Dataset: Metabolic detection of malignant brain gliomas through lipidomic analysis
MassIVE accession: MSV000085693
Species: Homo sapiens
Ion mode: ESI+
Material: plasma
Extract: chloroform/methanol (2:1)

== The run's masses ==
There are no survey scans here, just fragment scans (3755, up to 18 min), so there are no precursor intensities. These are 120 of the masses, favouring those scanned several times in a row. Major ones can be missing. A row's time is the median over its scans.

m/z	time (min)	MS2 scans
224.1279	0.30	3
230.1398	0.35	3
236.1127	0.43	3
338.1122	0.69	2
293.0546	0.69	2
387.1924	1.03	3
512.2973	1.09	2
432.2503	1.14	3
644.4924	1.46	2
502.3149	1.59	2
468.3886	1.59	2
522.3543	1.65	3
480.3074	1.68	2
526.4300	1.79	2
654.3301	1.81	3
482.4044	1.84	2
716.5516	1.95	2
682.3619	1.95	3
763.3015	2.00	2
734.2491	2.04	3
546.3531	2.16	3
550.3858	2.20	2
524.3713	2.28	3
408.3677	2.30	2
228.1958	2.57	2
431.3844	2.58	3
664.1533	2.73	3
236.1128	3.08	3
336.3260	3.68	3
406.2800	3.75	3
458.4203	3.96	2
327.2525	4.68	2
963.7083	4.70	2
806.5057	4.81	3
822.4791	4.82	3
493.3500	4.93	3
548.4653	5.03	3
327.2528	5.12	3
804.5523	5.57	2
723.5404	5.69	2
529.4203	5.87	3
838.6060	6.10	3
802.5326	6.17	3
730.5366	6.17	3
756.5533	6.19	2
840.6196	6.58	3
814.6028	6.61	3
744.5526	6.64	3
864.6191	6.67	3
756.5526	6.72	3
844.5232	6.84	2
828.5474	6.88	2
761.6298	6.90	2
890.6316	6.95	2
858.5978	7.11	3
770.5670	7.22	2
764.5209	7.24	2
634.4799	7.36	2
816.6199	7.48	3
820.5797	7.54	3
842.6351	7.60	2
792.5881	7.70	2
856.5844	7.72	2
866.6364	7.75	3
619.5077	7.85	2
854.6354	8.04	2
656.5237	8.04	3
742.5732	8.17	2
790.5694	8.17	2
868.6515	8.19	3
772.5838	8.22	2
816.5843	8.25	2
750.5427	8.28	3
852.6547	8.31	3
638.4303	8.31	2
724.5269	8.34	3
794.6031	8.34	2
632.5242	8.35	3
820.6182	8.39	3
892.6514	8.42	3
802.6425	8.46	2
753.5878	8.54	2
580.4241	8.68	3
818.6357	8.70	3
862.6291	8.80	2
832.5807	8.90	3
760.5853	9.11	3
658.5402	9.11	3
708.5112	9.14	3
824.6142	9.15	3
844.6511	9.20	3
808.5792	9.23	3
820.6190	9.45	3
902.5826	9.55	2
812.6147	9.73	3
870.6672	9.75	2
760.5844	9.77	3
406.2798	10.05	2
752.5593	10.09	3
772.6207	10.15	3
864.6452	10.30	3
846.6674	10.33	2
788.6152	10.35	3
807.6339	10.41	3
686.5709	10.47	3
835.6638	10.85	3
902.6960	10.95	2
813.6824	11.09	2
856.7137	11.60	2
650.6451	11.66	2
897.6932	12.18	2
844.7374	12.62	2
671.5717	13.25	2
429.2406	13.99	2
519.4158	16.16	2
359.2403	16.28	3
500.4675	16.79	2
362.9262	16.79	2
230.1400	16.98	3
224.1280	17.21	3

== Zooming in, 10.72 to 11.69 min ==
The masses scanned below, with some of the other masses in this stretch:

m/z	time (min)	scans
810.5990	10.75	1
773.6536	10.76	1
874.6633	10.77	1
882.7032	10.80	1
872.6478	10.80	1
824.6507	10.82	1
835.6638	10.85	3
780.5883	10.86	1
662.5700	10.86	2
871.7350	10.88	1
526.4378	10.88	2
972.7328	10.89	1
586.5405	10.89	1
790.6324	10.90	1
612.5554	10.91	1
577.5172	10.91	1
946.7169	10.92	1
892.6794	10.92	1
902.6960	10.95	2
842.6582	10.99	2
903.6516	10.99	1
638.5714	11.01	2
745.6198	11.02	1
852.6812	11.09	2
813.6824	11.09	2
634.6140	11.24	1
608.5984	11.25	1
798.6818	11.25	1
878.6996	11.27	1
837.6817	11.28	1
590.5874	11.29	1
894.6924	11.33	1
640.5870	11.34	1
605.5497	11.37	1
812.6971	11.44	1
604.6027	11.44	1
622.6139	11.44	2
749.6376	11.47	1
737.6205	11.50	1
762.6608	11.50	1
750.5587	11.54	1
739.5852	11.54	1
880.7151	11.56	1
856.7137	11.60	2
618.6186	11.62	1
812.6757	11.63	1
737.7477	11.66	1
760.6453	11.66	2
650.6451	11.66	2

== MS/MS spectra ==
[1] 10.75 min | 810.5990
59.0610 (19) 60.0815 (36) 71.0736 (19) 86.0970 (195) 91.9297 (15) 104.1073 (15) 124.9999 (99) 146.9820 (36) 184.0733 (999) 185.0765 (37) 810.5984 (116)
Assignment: Ion C46H85NO8P+, likely [M+H]+ of C46H84NO8P; structure open. Class: Glycerophospholipids.
Peak assignments: m/z 810.5984 C46H85NO8P+ (precursor); m/z 184.0733 C5H15NO4P+; m/z 124.9999 C2H6O4P+; m/z 86.0970 C5H12N+

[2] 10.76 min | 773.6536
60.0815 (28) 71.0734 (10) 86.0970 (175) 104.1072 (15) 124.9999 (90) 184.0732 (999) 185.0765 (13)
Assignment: [M+H]+ of SM 39:1;O2, C44H89N2O6P (rule-based lipid annotation).
Peak assignments: m/z 184.0732 C5H15NO4P+; m/z 124.9999 C2H6O4P+; m/z 86.0970 C5H12N+

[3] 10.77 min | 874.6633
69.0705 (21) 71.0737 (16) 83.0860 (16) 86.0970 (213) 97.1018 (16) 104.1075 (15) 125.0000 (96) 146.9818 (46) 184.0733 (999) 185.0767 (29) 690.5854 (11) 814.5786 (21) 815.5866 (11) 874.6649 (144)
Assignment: Ion C52H93NO7P+, likely [M+H]+ of C52H92NO7P; structure open. Class: Glycerophospholipids.
Peak assignments: m/z 874.6649 C52H93NO7P+ (precursor); m/z 184.0733 C5H15NO4P+; m/z 125.0000 C2H6O4P+; m/z 86.0970 C5H12N+

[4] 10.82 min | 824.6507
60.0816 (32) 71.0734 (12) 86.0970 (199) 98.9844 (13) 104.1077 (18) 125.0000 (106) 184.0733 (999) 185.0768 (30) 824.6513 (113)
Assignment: Lipid: PC O-40:4 (C48H90NO7P, [M+H]+).
Peak assignments: m/z 824.6513 C48H91NO7P+ (precursor); m/z 184.0733 C5H15NO4P+; m/z 125.0000 C2H6O4P+; m/z 86.0970 C5H12N+

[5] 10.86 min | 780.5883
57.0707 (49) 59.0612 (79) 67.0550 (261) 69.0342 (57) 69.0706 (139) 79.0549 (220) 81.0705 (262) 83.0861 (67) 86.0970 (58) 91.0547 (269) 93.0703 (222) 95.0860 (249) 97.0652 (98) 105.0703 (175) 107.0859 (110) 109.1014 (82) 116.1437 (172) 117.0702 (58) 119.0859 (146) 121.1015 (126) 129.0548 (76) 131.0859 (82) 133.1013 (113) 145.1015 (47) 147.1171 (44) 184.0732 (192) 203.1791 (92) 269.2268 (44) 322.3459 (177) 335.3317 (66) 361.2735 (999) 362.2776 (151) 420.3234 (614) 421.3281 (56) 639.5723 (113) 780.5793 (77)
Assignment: Composition C45H83NO7P+; not identified further.
Peak assignments: m/z 639.5723 C43H75O3+; m/z 420.3234 C22H47NO4P+; m/z 361.2735 C23H37O3+; m/z 335.3317 C23H43O+; m/z 322.3459 C22H44N+; m/z 269.2268 C20H29+; m/z 203.1791 C15H23+; m/z 184.0732 C5H15NO4P+; m/z 147.1171 C11H15+; m/z 145.1015 C11H13+; m/z 133.1013 C10H13+; m/z 131.0859 C10H11+; m/z 129.0548 C6H9O3+; m/z 121.1015 C9H13+; m/z 119.0859 C9H11+; m/z 117.0702 C9H9+; m/z 116.1437 C7H18N+; m/z 109.1014 C8H13+; m/z 107.0859 C8H11+; m/z 105.0703 C8H9+; m/z 97.0652 C6H9O+; m/z 95.0860 C7H11+; m/z 93.0703 C7H9+; m/z 91.0547 C7H7+; m/z 86.0970 C5H12N+; m/z 83.0861 C6H11+; m/z 81.0705 C6H9+; m/z 79.0549 C6H7+; m/z 69.0706 C5H9+; m/z 69.0342 C4H5O+; m/z 67.0550 C5H7+; m/z 57.0707 C4H9+

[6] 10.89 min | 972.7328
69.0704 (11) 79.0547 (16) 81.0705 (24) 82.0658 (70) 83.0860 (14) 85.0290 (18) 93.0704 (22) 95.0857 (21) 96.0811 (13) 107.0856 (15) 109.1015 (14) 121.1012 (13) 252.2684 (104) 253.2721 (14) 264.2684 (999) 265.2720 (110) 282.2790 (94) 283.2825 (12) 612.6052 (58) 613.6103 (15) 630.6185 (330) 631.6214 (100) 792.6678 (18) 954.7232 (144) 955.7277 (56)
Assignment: Ion C54H102NO13+, likely [M+H]+ of C54H101NO13; structure open. Class: Sphingolipids.
Peak assignments: m/z 954.7232 C54H100NO12+ loss of H2O; m/z 630.6185 C42H80NO2+; m/z 282.2790 C18H36NO+; m/z 264.2684 C18H34N+; m/z 252.2684 C17H34N+; m/z 82.0658 C5H8N+

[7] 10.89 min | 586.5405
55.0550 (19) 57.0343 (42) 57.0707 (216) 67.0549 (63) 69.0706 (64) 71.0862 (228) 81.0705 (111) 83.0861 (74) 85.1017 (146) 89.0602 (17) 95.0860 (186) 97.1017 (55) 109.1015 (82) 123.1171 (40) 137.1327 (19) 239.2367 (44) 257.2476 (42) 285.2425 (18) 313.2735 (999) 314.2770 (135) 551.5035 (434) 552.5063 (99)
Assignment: Level 3: DG 16:0_16:0 | C35H68O5 | [M+NH4]+.
Peak assignments: m/z 551.5035 C35H67O4+ loss of H2O + NH3; m/z 313.2735 C19H37O3+; m/z 257.2476 C16H33O2+; m/z 239.2367 C16H31O+; m/z 123.1171 C9H15+; m/z 109.1015 C8H13+; m/z 97.1017 C7H13+; m/z 95.0860 C7H11+; m/z 85.1017 C6H13+; m/z 83.0861 C6H11+; m/z 81.0705 C6H9+; m/z 71.0862 C5H11+; m/z 69.0706 C5H9+; m/z 67.0549 C5H7+; m/z 57.0707 C4H9+; m/z 57.0343 C3H5O+

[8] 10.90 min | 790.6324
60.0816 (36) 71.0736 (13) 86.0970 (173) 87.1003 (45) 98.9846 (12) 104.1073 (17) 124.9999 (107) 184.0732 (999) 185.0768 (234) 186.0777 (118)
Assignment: PC 36:0, C44H88NO8P, [M+H]+; phosphatidylcholine by its class-specific fragments. Only the total of carbons and double bonds is known.
Peak assignments: m/z 184.0732 C5H15NO4P+; m/z 124.9999 C2H6O4P+; m/z 86.0970 C5H12N+

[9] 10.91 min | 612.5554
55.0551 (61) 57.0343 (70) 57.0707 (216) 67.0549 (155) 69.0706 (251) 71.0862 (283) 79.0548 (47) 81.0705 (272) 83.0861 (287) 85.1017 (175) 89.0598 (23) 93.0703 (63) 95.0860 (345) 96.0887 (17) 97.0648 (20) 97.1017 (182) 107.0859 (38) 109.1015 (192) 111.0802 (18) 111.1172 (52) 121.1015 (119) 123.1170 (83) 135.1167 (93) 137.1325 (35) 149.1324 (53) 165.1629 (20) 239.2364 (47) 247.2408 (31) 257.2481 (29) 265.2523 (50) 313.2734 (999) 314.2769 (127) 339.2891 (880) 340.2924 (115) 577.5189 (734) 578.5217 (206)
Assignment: The fragments point to diacylglycerol: DG 16:0_18:1, C37H70O5, [M+NH4]+.
Peak assignments: m/z 577.5189 C37H69O4+ loss of H2O + NH3; m/z 339.2891 C21H39O3+; m/z 313.2734 C19H37O3+; m/z 265.2523 C18H33O+; m/z 239.2364 C16H31O+; m/z 149.1324 C11H17+; m/z 135.1167 C10H15+; m/z 123.1170 C9H15+; m/z 121.1015 C9H13+; m/z 111.1172 C8H15+; m/z 109.1015 C8H13+; m/z 97.1017 C7H13+; m/z 95.0860 C7H11+; m/z 93.0703 C7H9+; m/z 85.1017 C6H13+; m/z 83.0861 C6H11+; m/z 81.0705 C6H9+; m/z 79.0548 C6H7+; m/z 71.0862 C5H11+; m/z 69.0706 C5H9+; m/z 67.0549 C5H7+; m/z 57.0707 C4H9+; m/z 57.0343 C3H5O+; m/z 55.0551 C4H7+

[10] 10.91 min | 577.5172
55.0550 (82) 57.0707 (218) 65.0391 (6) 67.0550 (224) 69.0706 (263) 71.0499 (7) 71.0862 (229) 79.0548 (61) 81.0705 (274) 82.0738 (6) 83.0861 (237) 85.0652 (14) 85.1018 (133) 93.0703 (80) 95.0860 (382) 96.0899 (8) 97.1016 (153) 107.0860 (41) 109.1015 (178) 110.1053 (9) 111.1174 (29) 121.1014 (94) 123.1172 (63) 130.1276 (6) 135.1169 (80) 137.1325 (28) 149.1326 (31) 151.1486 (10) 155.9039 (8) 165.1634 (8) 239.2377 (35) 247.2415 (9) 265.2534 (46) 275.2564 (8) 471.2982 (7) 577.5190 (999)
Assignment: Elutes with scan 9, and the two masses fit one molecule, C37H70O5, as [M+NH4]+ there and [M+H-H2O]+ here. So this ion is probably C37H69O4+.
Peak assignments: m/z 577.5190 C37H69O4+ (precursor); m/z 265.2534 C18H33O+; m/z 239.2377 C16H31O+; m/z 149.1326 C11H17+; m/z 137.1325 C10H17+; m/z 135.1169 C10H15+; m/z 123.1172 C9H15+; m/z 121.1014 C9H13+; m/z 111.1174 C8H15+; m/z 109.1015 C8H13+; m/z 107.0860 C8H11+; m/z 97.1016 C7H13+; m/z 95.0860 C7H11+; m/z 93.0703 C7H9+; m/z 85.1018 C6H13+; m/z 83.0861 C6H11+; m/z 81.0705 C6H9+; m/z 79.0548 C6H7+; m/z 71.0862 C5H11+; m/z 69.0706 C5H9+; m/z 67.0550 C5H7+; m/z 57.0707 C4H9+; m/z 55.0550 C4H7+

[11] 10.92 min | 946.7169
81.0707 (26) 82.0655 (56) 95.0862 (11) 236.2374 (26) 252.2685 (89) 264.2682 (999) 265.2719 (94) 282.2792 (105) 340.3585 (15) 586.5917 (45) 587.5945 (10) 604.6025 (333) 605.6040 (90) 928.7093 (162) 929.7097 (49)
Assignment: Ion C52H100NO13+, likely [M+H]+ of C52H99NO13; structure open. Class: Sphingolipids.
Peak assignments: m/z 928.7093 C52H98NO12+ loss of H2O; m/z 604.6025 C40H78NO2+; m/z 586.5917 C40H76NO+; m/z 282.2792 C18H36NO+; m/z 264.2682 C18H34N+; m/z 252.2685 C17H34N+; m/z 82.0655 C5H8N+

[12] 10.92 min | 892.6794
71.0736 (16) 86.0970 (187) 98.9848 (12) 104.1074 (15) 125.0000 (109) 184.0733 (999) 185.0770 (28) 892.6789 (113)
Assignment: Fragments are those of a phosphatidylcholine. Mass fits PC 44:5, C52H94NO8P, as [M+H]+. Only the total of carbons and double bonds is known.
Peak assignments: m/z 892.6789 C52H95NO8P+ (precursor); m/z 184.0733 C5H15NO4P+; m/z 125.0000 C2H6O4P+; m/z 86.0970 C5H12N+

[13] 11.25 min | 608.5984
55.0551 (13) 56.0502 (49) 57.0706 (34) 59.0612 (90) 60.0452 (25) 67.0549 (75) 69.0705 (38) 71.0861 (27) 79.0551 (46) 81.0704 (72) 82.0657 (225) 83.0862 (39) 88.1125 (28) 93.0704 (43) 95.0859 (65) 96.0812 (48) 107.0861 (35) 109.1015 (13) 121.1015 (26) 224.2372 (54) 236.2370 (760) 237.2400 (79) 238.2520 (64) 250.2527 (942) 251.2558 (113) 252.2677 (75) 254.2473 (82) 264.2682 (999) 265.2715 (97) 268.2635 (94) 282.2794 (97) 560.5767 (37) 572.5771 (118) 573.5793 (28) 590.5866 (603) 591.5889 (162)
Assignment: Level 3: Cer 39:1;O2 | C39H77NO3 | [M+H]+.
Peak assignments: m/z 590.5866 C39H76NO2+ loss of H2O; m/z 572.5771 C39H74NO+ loss of 2 H2O; m/z 282.2794 C18H36NO+; m/z 268.2635 C17H34NO+; m/z 264.2682 C18H34N+; m/z 254.2473 C16H32NO+; m/z 250.2527 C17H32N+; m/z 236.2370 C16H30N+; m/z 224.2372 C15H30N+; m/z 96.0812 C6H10N+; m/z 95.0859 C7H11+; m/z 93.0704 C7H9+; m/z 82.0657 C5H8N+; m/z 81.0704 C6H9+; m/z 79.0551 C6H7+; m/z 67.0549 C5H7+; m/z 56.0502 C3H6N+

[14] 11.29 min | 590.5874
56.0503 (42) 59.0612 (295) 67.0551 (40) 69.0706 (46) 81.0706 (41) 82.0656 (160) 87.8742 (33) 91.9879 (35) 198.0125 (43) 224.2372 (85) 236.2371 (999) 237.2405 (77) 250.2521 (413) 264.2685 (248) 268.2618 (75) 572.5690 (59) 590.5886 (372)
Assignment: Appears at about the same time as scan 13, and the two masses fit one molecule, C39H77NO3, as [M+H]+ there and [M+H-H2O]+ here. Tentatively the lipid Cer 39:1;O2 (C39H77NO3, [M+H-H2O]+).
Peak assignments: m/z 590.5886 C39H76NO2+ (precursor); m/z 264.2685 C18H34N+; m/z 236.2371 C16H30N+; m/z 224.2372 C15H30N+; m/z 82.0656 C5H8N+; m/z 81.0706 C6H9+; m/z 69.0706 C5H9+; m/z 67.0551 C5H7+; m/z 56.0503 C3H6N+

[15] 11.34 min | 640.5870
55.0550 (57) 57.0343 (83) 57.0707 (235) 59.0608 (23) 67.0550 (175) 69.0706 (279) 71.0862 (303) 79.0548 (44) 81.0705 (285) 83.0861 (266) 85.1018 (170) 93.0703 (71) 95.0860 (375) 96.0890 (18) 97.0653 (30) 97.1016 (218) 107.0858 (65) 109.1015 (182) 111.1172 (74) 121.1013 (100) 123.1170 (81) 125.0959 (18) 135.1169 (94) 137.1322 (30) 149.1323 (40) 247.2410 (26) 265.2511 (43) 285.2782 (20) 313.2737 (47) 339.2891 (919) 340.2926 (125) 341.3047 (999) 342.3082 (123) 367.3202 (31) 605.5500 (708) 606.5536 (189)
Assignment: Fragments are those of a diacylglycerol. Mass fits DG 18:0_18:1, C39H74O5, as [M+NH4]+. Chain lengths come from the fragments; sn-positions and double-bond positions are open.
Peak assignments: m/z 605.5500 C39H73O4+ loss of H2O + NH3; m/z 341.3047 C21H41O3+; m/z 339.2891 C21H39O3+; m/z 313.2737 C19H37O3+; m/z 149.1323 C11H17+; m/z 135.1169 C10H15+; m/z 123.1170 C9H15+; m/z 121.1013 C9H13+; m/z 111.1172 C8H15+; m/z 109.1015 C8H13+; m/z 107.0858 C8H11+; m/z 97.1016 C7H13+; m/z 95.0860 C7H11+; m/z 93.0703 C7H9+; m/z 85.1018 C6H13+; m/z 83.0861 C6H11+; m/z 81.0705 C6H9+; m/z 79.0548 C6H7+; m/z 71.0862 C5H11+; m/z 69.0706 C5H9+; m/z 67.0550 C5H7+; m/z 57.0707 C4H9+; m/z 57.0343 C3H5O+; m/z 55.0550 C4H7+

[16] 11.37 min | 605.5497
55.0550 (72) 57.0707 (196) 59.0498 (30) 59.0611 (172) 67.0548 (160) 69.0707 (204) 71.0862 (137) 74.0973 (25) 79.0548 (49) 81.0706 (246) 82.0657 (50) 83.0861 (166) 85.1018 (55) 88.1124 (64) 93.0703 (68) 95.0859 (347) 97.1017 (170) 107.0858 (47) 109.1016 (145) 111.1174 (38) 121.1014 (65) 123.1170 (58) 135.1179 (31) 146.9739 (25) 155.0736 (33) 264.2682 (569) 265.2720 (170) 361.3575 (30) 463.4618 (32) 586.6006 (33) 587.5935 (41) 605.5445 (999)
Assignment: Elutes with scan 15, and together they fit one molecule, C39H74O5, as [M+NH4]+ there and [M+H-H2O]+ here. Going by this scan only: Small ions: 135.1179 C10H15+, 123.1170 C9H15+, 121.1014 C9H13+, 111.1174 C8H15+, 109.1016 C8H13+, 107.0858 C8H11+, 97.1017 C7H13+, 95.0859 C7H11+, 93.0703 C7H9+, 88.1124 C5H14N+, 85.1018 C6H13+, 83.0861 C6H11+, 82.0657 C5H8N+, 81.0706 C6H9+, 79.0548 C6H7+, 71.0862 C5H11+, 69.0707 C5H9+, 67.0548 C5H7+, 59.0611 C2H7N2+, 59.0498 C3H7O+, 57.0707 C4H9+, 55.0550 C4H7+. No confident formula. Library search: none.

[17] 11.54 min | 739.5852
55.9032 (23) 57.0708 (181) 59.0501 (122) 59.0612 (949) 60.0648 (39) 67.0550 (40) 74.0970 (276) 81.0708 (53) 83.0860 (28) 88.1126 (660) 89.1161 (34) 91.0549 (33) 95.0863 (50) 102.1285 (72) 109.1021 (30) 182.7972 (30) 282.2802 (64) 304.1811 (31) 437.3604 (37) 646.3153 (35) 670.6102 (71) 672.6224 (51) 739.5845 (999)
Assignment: Composition C45H80NaO6+; not identified further. This ion alone may not settle the call. Some main peaks are unassigned, so the spectrum may be mixed.

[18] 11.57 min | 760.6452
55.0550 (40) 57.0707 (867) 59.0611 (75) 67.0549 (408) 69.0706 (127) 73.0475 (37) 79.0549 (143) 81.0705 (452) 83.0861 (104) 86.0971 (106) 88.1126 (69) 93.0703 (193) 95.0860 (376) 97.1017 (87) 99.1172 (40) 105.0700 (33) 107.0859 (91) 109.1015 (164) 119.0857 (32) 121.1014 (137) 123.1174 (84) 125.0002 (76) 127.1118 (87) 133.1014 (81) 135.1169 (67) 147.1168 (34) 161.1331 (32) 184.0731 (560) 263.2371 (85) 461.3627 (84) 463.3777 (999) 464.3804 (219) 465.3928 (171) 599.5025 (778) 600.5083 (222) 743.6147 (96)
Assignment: The ion is best explained as C47H86NO6+.
Peak assignments: m/z 599.5025 C39H67O4+; m/z 465.3928 C29H53O4+; m/z 463.3777 C29H51O4+; m/z 461.3627 C29H49O4+; m/z 263.2371 C18H31O+; m/z 135.1169 C10H15+; m/z 133.1014 C10H13+; m/z 127.1118 C8H15O+; m/z 123.1174 C9H15+; m/z 121.1014 C9H13+; m/z 109.1015 C8H13+; m/z 107.0859 C8H11+; m/z 99.1172 C7H15+; m/z 97.1017 C7H13+; m/z 95.0860 C7H11+; m/z 93.0703 C7H9+; m/z 88.1126 C5H14N+; m/z 86.0971 C5H12N+; m/z 83.0861 C6H11+; m/z 81.0705 C6H9+; m/z 79.0549 C6H7+; m/z 69.0706 C5H9+; m/z 67.0549 C5H7+; m/z 57.0707 C4H9+; m/z 55.0550 C4H7+

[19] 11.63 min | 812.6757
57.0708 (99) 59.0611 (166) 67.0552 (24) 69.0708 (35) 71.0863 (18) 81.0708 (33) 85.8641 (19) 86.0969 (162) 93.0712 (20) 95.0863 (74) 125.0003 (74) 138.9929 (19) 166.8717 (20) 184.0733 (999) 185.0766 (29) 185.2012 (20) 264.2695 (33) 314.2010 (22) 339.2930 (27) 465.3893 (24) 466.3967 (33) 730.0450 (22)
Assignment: Small ions: 95.0863 C7H11+, 86.0969 C5H12N+, 59.0611 C2H7N2+, 57.0708 C4H9+. No confident formula. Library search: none.

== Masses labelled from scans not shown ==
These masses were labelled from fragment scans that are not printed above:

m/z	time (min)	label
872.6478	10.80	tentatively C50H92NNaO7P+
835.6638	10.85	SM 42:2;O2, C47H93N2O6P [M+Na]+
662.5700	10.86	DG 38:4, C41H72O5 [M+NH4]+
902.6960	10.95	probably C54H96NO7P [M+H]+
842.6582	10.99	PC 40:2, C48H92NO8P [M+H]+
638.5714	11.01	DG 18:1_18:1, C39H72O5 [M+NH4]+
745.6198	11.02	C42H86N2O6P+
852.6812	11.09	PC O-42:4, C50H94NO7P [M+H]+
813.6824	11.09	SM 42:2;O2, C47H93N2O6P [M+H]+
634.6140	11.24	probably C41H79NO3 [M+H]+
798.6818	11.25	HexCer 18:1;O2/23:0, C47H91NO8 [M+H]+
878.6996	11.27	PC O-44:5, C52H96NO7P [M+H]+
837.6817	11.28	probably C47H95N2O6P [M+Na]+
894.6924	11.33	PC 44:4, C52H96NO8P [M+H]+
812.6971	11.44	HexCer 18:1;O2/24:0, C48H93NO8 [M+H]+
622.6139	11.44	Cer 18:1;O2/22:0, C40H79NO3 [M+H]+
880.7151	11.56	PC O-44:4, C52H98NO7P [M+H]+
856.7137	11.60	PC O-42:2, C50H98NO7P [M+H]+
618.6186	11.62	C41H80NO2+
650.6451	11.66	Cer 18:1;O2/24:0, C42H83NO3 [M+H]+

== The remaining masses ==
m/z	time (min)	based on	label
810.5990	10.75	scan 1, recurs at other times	probably C46H84NO8P [M+H]+ (perhaps background, or a peak's tail)
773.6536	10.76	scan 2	SM 39:1;O2, C44H89N2O6P [M+H]+
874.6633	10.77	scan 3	probably C52H92NO7P [M+H]+
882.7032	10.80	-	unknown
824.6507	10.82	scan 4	PC O-40:4, C48H90NO7P [M+H]+
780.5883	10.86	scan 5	C45H83NO7P+
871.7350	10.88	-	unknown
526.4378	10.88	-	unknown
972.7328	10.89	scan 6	probably C54H101NO13 [M+H]+
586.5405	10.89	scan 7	DG 16:0_16:0, C35H68O5 [M+NH4]+
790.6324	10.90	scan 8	PC 36:0, C44H88NO8P [M+H]+
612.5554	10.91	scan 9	DG 16:0_18:1, C37H70O5 [M+NH4]+
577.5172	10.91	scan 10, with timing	probably [M+H-H2O]+ of the molecule that gives 612.5554 (DG 16:0_18:1)
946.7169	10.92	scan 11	probably C52H99NO13 [M+H]+
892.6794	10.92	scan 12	PC 44:5, C52H94NO8P [M+H]+
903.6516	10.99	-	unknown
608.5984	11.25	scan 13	Cer 39:1;O2, C39H77NO3 [M+H]+
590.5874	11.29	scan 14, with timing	probably [M+H-H2O]+ of the molecule that gives 608.5984 (Cer 39:1;O2)
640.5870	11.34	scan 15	DG 18:0_18:1, C39H74O5 [M+NH4]+
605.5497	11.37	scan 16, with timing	probably [M+H-H2O]+ of the molecule that gives 640.5870 (DG 18:0_18:1)
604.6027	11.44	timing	probably [M+H-H2O]+ of the molecule that gives 622.6139 (Cer 18:1;O2/22:0)
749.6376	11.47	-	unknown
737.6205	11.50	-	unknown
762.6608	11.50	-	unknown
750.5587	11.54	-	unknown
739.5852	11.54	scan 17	probably C45H80NaO6+ (the spectrum may be mixed)
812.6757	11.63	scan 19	unknown
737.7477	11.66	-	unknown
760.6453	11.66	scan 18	C47H86NO6+

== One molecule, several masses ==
- At 10.91 min, 2 masses probably come from one molecule, DG 16:0_18:1 (C37H70O5): 612.5554 [M+NH4]+ and 577.5172 [M+H-H2O]+.
- At 11.25 min, 2 masses probably come from one molecule, Cer 39:1;O2 (C39H77NO3): 608.5984 [M+H]+ and 590.5874 [M+H-H2O]+.
- At 11.34 min, 2 masses probably come from one molecule, DG 18:0_18:1 (C39H74O5): 640.5870 [M+NH4]+ and 605.5497 [M+H-H2O]+.
- At 11.44 min, 2 masses probably come from one molecule, Cer 18:1;O2/22:0 (C40H79NO3): 622.6139 [M+H]+ and 604.6027 [M+H-H2O]+.